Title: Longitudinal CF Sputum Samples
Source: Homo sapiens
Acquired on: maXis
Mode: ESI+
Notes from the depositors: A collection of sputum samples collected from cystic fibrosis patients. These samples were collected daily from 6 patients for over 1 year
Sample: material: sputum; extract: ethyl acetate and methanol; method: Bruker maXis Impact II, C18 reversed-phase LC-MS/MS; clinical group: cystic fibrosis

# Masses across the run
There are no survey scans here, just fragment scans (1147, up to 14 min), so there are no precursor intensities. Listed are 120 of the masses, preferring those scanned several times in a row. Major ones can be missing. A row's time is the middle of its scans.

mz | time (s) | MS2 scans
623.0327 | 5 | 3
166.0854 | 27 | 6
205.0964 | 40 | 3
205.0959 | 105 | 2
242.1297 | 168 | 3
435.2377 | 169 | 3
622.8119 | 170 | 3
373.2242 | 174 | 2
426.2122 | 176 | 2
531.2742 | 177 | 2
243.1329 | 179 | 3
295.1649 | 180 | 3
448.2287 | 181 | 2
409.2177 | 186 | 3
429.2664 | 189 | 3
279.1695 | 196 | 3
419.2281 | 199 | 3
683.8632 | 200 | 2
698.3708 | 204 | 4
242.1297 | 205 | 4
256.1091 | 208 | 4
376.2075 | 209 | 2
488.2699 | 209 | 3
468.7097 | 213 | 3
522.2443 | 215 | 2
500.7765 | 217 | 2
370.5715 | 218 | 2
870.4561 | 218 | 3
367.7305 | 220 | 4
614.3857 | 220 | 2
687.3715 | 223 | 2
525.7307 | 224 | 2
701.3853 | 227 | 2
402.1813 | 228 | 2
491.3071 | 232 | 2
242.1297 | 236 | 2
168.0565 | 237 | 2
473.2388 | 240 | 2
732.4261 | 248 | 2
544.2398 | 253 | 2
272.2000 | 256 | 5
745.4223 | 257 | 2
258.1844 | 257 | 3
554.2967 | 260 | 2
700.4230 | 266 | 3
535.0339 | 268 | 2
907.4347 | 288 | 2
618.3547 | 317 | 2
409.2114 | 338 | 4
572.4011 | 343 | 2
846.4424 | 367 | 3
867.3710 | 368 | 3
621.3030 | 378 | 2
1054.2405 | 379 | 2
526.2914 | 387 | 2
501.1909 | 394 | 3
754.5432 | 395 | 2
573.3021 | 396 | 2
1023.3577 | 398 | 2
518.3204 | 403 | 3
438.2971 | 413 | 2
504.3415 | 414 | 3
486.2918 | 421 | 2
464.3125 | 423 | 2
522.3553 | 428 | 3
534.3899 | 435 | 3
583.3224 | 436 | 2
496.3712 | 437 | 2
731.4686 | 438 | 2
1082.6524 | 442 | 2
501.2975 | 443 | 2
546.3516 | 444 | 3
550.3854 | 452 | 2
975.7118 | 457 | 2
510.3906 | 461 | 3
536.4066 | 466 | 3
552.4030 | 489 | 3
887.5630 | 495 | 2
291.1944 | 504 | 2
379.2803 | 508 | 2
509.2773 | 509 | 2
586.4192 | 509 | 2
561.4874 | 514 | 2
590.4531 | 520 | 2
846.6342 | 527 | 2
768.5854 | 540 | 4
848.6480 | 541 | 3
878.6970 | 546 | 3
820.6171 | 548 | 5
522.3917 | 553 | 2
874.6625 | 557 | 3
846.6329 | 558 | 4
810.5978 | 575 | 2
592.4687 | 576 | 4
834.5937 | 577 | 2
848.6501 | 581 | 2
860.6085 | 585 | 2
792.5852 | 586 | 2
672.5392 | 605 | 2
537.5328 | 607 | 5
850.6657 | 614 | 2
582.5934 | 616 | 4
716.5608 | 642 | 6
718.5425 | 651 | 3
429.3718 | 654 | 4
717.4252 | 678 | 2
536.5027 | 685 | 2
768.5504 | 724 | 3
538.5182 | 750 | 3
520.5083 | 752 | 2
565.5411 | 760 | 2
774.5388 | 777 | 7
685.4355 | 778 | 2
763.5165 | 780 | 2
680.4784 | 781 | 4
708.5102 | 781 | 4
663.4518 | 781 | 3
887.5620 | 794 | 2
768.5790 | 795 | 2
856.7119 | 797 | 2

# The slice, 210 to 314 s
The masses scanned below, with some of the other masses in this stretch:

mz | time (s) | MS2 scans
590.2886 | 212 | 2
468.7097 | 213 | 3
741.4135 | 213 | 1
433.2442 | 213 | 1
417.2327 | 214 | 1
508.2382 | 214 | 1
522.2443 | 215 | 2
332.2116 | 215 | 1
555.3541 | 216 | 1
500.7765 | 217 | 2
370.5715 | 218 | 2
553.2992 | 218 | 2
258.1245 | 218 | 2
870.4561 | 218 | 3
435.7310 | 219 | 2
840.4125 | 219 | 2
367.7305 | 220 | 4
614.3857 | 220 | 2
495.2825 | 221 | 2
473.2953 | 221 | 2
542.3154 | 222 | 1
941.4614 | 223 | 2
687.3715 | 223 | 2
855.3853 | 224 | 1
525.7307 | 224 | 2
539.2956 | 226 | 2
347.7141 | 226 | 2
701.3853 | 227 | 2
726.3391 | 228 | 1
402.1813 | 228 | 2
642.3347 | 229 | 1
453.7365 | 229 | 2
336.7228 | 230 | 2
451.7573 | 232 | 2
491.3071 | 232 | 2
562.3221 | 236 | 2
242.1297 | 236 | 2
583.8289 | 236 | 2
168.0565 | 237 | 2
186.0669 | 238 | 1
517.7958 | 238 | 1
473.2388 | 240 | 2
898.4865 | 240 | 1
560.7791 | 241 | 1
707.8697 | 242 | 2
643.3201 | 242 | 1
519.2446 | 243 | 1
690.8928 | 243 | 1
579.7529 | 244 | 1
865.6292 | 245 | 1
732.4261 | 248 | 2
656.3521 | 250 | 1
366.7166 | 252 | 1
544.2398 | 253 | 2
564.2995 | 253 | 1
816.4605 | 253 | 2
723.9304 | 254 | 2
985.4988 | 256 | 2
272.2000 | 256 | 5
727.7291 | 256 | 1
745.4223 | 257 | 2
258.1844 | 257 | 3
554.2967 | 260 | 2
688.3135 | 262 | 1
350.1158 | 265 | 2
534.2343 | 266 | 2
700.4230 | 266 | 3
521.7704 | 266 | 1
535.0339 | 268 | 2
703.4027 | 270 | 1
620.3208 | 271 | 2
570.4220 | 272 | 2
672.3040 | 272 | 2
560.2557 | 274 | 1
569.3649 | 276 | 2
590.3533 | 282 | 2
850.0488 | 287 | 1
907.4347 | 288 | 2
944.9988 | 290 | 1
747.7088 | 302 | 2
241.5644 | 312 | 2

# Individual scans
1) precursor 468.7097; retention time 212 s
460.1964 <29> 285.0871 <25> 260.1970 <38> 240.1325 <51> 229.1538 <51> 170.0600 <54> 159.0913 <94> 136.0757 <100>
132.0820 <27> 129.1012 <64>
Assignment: By mass alone: 159.0913 C10H11N2+.

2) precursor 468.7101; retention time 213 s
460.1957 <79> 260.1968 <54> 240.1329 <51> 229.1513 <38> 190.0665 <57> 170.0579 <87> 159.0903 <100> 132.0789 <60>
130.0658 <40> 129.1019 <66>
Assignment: By mass alone: 159.0903 C10H11N2+, 129.1019 C6H13N2O+.

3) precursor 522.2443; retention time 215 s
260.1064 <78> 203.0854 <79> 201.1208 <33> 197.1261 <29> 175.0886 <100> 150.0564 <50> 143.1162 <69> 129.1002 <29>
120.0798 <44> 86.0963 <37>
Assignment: By mass alone: 120.0798 C8H10N+, 86.0963 C5H12N+.

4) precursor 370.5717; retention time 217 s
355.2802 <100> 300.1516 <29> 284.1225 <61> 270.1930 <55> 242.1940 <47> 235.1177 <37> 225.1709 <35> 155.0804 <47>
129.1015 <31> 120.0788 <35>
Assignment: By mass alone: 129.1015 C6H13N2O+.

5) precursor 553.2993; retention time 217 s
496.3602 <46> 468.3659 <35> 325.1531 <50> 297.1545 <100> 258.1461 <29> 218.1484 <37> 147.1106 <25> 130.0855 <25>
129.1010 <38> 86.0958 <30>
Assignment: By mass alone: 130.0855 C6H12NO2+, 86.0958 C5H12N+.

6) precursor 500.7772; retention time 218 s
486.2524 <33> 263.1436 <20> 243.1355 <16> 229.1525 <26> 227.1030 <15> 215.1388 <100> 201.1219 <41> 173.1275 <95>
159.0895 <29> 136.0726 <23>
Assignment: By mass alone: 173.1275 C8H17N2O2+.

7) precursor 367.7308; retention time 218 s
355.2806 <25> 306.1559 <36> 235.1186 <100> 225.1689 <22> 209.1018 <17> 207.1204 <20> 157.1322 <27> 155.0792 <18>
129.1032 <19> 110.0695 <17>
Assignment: Unknown.

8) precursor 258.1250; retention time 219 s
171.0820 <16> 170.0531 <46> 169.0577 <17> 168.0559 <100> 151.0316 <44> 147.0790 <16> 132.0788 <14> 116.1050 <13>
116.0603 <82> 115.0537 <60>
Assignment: Likely formula C13H20ClNO2 ([M+H]+, ion C13H21ClNO2+). Much of the strong signal is not assigned to this ion.

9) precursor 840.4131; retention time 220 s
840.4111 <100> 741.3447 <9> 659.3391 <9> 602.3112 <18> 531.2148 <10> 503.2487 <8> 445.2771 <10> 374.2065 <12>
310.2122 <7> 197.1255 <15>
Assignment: No confident match or formula.

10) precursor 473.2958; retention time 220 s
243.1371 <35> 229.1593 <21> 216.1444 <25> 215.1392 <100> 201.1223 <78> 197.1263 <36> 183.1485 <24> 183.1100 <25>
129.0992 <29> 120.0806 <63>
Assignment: Ion formula probably C22H41N4O7+.
Peaks:
  120.0806 C8H10N+
  183.1485 C10H19N2O+
  197.1263 C10H17N2O2+
  201.1223 C9H17N2O3+
  243.1371 C16H19O2+

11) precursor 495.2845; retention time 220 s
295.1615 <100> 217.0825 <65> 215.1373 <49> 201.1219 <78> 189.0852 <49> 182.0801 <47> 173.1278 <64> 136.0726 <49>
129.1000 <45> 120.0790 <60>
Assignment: Ion formula probably C29H39N2O5+. This spectrum alone may not be enough to confirm it.
Structure candidates for C29H38N2O5 [M+H]+, most likely first:
  Ikarugamycin epoxide, CCC1C(C)CC2C3CC4C=CC(O)=C5C(=O)NC(CCCNC(=O)C=CCC4C3C3OC3C12)C5=O (0.11)
  Xanthobaccin C, CCC1CC2CC3C4CC=CC(=O)NCCCC5NC(=O)C(=C5O)C(=O)C=CC4CC(=O)C3C2C1C (0.06)
  none of these (0.83)
Peaks:
  173.1278 C8H17N2O2+
  182.0801 C9H12NO3+
  189.0852 C7H13N2O4+
  201.1219 C9H17N2O3+
  215.1373 C10H19N2O3+

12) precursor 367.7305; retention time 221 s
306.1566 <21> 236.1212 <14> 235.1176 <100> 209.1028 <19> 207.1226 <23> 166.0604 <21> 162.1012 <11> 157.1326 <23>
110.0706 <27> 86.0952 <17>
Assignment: By mass alone: 162.1012 C9H12N3+, 157.1326 C8H17N2O+, 110.0706 C5H8N3+, 86.0952 C5H12N+.

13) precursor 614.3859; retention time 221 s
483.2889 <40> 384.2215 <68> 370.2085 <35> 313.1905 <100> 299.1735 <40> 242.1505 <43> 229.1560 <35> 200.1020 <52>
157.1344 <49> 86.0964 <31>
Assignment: Likely formula C28H51N7O8 ([M+H]+, ion C28H52N7O8+). Likely class: Carboxylic acids and derivatives.
Peaks:
  86.0964 C5H12N+
  200.1020 C8H14N3O3+
  229.1560 C14H19N3+•
  299.1735 C18H23N2O2+
  313.1905 C19H25N2O2+
  370.2085 C18H30N2O6+•
  384.2215 C17H30N5O5+
  483.2889 C22H39N6O6+ (loss of C6H13NO2)

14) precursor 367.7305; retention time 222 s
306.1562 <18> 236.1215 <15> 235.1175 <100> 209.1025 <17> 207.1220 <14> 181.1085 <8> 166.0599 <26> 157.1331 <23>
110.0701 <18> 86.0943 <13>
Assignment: By mass alone: 157.1331 C8H17N2O+, 110.0701 C5H8N3+.

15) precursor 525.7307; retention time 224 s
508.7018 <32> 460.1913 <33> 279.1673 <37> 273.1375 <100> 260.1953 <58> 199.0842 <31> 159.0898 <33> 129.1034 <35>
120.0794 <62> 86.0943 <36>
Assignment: Precursor loses NH3 to 508.7018. By mass alone: 120.0794 C8H10N+.

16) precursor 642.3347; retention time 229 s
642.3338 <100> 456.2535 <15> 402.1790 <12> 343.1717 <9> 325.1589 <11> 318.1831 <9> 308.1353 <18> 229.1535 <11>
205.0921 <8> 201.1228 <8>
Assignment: Not annotated.

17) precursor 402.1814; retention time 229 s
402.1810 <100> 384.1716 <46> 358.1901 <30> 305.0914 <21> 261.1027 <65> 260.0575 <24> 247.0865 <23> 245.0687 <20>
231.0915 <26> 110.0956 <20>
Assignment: [M+H]+ of C21H24FN3O4; best candidate, uncertain: moxifloxacin, COc1c(N2CC3CCCNC3C2)c(F)cc2c(=O)c(C(=O)O)cn(C3CC3)c12. Likely class: Quinolines and derivatives.
Structure candidates for C21H24FN3O4 [M+H]+, most likely first:
  moxifloxacin, COc1c(N2CC3CCCNC3C2)c(F)cc2c(=O)c(C(=O)O)cn(C3CC3)c12 (0.66)
  COc1c(N2CCC(=CCN)CC2)c(F)cc2c(=O)c(C(=O)O)cn(C3CC3)c12 (0.05)
  COc1c(N2CCC3CC(N)C3C2)c(F)cc2c(=O)c(C(=O)O)cn(C3CC3)c12 (0.04)
  COc1c(N2CC3C(N)CC3(C)C2)c(F)cc2c(=O)c(C(=O)O)cn(C3CC3)c12 (0.04)
  COc1cc2c(=O)c(C(=O)O)cn(C3CC3)c2c(F)c1N1CC2CCCNC2C1 (0.03)
  none of these (0.18)
Peaks:
  110.0956 C7H12N+
  231.0915 C13H12FN2O+ (loss of C8H13NO3)
  247.0865 C13H12FN2O2+ (loss of C8H13NO2)
  260.0575 C13H9FN2O3+•
  261.1027 C14H14FN2O2+ (loss of C7H11NO2)
  305.0914 C15H14FN2O4+ (loss of C6H11N)
  358.1901 C20H25FN3O2+ (loss of CO2)
  402.1810 C21H25FN3O4+ precursor

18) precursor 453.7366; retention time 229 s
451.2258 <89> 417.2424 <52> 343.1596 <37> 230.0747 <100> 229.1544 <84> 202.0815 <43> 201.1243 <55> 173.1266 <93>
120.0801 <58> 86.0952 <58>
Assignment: By mass alone: 120.0801 C8H10N+, 86.0952 C5H12N+.

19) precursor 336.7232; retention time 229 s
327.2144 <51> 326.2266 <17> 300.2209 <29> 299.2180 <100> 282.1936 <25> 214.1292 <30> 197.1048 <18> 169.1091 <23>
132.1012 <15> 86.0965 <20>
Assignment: By mass alone: 132.1012 C6H14NO2+, 86.0965 C5H12N+.

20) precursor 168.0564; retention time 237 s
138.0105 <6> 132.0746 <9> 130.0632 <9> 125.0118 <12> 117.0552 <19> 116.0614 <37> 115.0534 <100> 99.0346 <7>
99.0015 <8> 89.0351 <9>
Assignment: Ion formula probably C9H11ClN+. This scan alone may not settle the call. Much of the strong signal is not assigned to this ion.

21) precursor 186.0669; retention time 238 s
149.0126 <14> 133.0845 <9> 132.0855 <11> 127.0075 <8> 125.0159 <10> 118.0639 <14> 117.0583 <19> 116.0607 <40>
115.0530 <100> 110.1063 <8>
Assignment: Likely formula C9H12ClNO ([M+H]+, ion C9H13ClNO+). Much of the strong signal is not assigned to this ion.

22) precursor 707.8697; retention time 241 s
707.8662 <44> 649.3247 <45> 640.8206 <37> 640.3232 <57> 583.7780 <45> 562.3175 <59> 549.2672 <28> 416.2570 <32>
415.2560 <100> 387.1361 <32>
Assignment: No confident match or formula.

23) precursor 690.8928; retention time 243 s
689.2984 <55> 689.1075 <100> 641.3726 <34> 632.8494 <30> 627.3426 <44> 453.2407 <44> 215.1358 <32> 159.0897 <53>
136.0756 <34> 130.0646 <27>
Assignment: By mass alone: 136.0756 C8H10NO+, 130.0646 C9H8N+.

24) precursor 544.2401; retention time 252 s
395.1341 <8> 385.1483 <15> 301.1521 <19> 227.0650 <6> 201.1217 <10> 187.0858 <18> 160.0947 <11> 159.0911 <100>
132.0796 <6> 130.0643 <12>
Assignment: Likely formula C26H33N5O8 ([M+H]+, ion C26H34N5O8+).
Peaks:
  130.0643 C9H8N+
  132.0796 C9H10N+
  159.0911 C10H11N2+
  187.0858 C11H11N2O+
  201.1217 C9H17N2O3+
  227.0650 C9H11N2O5+
  301.1521 C17H21N2O3+
  385.1483 C19H21N4O5+ (loss of C7H13NO3)

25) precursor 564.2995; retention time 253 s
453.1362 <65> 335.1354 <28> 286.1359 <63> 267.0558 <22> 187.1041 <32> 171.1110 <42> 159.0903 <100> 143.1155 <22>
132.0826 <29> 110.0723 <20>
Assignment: By mass alone: 159.0903 C10H11N2+.

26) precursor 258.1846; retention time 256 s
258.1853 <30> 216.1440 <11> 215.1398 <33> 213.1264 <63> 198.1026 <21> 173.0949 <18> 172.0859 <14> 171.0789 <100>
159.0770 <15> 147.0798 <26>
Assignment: Ion formula C17H24NO+; adduct and structure open. This scan alone may not settle the call.
Peaks:
  147.0798 C10H11O+ (loss of C7H13N)
  171.0789 C12H11O+ (loss of C5H13N)
  173.0949 C12H13O+ (loss of C5H11N)
  198.1026 C14H14O+•
  213.1264 C15H17O+ (loss of C2H7N)
  258.1853 C17H24NO+ precursor

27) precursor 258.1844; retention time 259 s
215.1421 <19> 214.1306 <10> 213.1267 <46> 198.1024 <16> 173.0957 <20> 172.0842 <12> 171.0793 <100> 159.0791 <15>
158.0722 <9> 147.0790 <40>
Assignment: Ion formula C17H24NO+; adduct and structure open. Likely class: Morphinans.
Peaks:
  147.0790 C10H11O+ (loss of C7H13N)
  159.0791 C11H11O+ (loss of C6H13N)
  171.0793 C12H11O+ (loss of C5H13N)
  173.0957 C12H13O+ (loss of C5H11N)
  198.1024 C14H14O+•
  213.1267 C15H17O+ (loss of C2H7N)
  215.1421 C15H19O+ (loss of C2H5N)

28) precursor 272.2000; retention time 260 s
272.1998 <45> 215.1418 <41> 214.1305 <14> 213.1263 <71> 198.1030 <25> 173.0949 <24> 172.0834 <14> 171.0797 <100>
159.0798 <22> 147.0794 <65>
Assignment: Ion formula C18H26NO+; adduct and structure open. Likely class: Morphinans.
Peaks:
  147.0794 C10H11O+ (loss of C8H15N)
  159.0798 C11H11O+ (loss of C7H15N)
  171.0797 C12H11O+ (loss of C6H15N)
  173.0949 C12H13O+ (loss of C6H13N)
  198.1030 C14H14O+•
  213.1263 C15H17O+ (loss of C3H9N)
  215.1418 C15H19O+ (loss of C3H7N)
  272.1998 C18H26NO+ precursor

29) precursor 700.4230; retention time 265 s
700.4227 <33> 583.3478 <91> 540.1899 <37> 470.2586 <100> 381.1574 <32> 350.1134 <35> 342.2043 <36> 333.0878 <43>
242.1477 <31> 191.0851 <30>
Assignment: Likely formula C32H57N7O10 ([M+H]+, ion C32H58N7O10+). Likely class: Carboxylic acids and derivatives. This scan alone may not settle the call.
Peaks:
  191.0851 C15H11+
  242.1477 C11H20N3O3+
  342.2043 C21H28NO3+
  350.1134 C20H12N7+
  470.2586 C21H36N5O7+
  700.4227 C32H58N7O10+ precursor

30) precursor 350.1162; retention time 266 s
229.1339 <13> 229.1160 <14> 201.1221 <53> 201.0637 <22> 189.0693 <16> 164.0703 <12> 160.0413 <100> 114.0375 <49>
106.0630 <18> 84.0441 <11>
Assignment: [M+H]+ of C16H19N3O4S; a weak lead is Ampicillin, CC1(C)SC2C(NC(=O)C(N)c3ccccc3)C(=O)N2C1C(=O)O or something close to it. Likely class: Lactams.
Peaks:
  84.0441 C4H6NO+
  160.0413 C6H10NO2S+ (loss of C10H10N2O2)
  164.0703 C9H10NO2+ (loss of C7H10N2O2S)
  189.0693 C15H9+
  201.0637 C11H9N2O2+ (loss of C5H11NO2S)
  229.1160 C10H17N2O4+ (loss of C6H3NS)

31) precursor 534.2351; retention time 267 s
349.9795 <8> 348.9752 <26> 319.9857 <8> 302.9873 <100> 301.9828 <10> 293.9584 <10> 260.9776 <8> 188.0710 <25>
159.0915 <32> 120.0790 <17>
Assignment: Ion formula C28H32N5O6+; adduct and structure open. This scan alone may not settle the call. Much of the strong signal is not assigned to this ion.

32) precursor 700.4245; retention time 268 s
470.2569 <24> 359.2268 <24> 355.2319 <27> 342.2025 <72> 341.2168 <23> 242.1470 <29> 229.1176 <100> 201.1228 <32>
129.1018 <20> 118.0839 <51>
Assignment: Ion formula C32H58N7O10+; adduct and structure open. Likely class: Carboxylic acids and derivatives. This scan alone may not settle the call.
Peaks:
  129.1018 C6H13N2O+
  201.1228 C9H17N2O3+
  242.1470 C9H18N6O2+•
  341.2168 C16H29N4O4+
  342.2025 C17H24N7O+
  359.2268 C16H31N4O5+
  470.2569 C21H36N5O7+

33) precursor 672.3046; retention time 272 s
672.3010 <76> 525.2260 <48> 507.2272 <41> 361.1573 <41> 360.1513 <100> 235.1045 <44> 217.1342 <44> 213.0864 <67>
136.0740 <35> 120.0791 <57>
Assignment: Ion formula probably C33H46N5O8S+.
Peaks:
  120.0791 C8H10N+
  136.0740 C8H10NO+
  213.0864 C9H13N2O4+
  672.3010 C33H46N5O8S+ precursor

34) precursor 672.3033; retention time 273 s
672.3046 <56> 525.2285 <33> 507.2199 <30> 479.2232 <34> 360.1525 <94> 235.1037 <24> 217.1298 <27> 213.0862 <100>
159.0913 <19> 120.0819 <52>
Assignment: Formula C34H38FN9O5 ([M+H]+), rings plus double bonds: 20. No structure assigned.
Peaks:
  120.0819 C5H11FNO+
  525.2285 C31H30FN4O3+ (loss of C3H9N5O2)
  672.3046 C34H39FN9O5+ precursor

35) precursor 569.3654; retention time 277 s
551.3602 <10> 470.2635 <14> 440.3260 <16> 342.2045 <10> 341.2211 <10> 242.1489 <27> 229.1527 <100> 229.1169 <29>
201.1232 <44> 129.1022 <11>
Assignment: Ion formula probably C27H49N6O7+. This scan alone may not settle the call.
Peaks:
  129.1022 C6H13N2O+
  201.1232 C9H17N2O3+
  229.1169 C10H17N2O4+
  229.1527 C11H21N2O3+
  242.1489 C11H20N3O3+

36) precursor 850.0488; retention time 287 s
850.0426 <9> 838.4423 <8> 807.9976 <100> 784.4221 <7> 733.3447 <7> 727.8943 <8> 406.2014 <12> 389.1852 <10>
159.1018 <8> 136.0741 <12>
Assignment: Precursor loses C3H6 to 807.9976.

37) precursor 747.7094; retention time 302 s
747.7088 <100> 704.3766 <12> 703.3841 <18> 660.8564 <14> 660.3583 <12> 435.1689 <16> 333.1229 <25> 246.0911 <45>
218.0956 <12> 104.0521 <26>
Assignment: Not annotated.

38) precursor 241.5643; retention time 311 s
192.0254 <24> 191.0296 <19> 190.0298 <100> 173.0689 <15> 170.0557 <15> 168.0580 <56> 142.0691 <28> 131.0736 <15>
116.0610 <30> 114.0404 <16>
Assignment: No annotation.

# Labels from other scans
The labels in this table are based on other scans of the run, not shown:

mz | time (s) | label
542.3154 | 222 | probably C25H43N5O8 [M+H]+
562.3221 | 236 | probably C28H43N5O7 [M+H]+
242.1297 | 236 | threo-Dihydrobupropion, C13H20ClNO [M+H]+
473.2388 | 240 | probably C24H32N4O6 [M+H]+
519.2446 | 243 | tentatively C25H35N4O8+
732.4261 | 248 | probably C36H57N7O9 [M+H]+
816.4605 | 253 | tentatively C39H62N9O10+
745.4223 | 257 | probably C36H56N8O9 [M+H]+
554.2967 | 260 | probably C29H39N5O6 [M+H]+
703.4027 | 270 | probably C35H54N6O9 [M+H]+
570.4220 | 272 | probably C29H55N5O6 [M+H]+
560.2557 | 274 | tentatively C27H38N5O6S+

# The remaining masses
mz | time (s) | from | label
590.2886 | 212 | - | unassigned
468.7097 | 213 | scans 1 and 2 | unassigned
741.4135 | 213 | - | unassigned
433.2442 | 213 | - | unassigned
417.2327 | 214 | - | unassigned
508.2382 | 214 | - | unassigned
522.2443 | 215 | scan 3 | unassigned
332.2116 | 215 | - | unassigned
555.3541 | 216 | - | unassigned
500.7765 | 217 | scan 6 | unassigned
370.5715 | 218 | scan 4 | unassigned
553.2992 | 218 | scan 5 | unassigned
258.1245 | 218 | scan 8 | probably C13H20ClNO2 [M+H]+ (the spectrum may be mixed)
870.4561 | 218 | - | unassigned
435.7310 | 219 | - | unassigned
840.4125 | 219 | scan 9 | unassigned
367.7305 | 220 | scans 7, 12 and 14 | unassigned
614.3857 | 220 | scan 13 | probably C28H51N7O8 [M+H]+
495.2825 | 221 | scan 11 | tentatively C29H39N2O5+
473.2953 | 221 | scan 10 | tentatively C22H41N4O7+
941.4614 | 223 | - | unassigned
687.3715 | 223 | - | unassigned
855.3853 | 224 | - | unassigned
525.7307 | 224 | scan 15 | unassigned
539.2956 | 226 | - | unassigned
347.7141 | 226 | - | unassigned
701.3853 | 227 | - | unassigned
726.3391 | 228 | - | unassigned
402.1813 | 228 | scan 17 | tentatively moxifloxacin, C21H24FN3O4 [M+H]+
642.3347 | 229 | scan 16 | unassigned
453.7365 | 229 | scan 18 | unassigned
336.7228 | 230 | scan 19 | unassigned
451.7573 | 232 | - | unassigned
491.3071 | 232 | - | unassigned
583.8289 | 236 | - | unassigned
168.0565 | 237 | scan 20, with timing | probably [M+H-H2O]+ of the molecule that gives 186.0669 (C9H12ClNO)
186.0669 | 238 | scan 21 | probably C9H12ClNO [M+H]+ (the spectrum may be mixed)
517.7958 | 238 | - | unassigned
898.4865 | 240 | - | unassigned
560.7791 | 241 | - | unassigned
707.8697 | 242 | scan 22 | unassigned
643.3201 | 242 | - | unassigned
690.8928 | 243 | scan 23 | unassigned
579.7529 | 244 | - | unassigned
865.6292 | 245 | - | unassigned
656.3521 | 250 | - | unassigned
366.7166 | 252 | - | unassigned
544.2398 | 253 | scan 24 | probably C26H33N5O8 [M+H]+
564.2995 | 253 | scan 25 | unassigned
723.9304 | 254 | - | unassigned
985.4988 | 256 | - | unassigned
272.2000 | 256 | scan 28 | C18H26NO+
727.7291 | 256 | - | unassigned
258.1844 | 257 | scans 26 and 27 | probably C17H24NO+
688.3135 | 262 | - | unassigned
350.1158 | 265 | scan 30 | tentatively Ampicillin or an isomer, C16H19N3O4S [M+H]+
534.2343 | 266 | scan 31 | probably C28H32N5O6+ (the spectrum may be mixed)
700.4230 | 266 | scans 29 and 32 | probably C32H57N7O10 [M+H]+
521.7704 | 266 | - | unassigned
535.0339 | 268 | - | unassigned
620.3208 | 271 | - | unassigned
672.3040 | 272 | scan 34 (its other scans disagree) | probably C34H38FN9O5 [M+H]+
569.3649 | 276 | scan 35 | tentatively C27H49N6O7+
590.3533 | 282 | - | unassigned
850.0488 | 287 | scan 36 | unassigned
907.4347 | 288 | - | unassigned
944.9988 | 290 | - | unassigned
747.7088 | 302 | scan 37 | unassigned
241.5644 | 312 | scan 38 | unassigned

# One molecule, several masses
- At 238 s, 2 masses probably come from one molecule, C9H12ClNO: 186.0669 [M+H]+ and 168.0565 [M+H-H2O]+.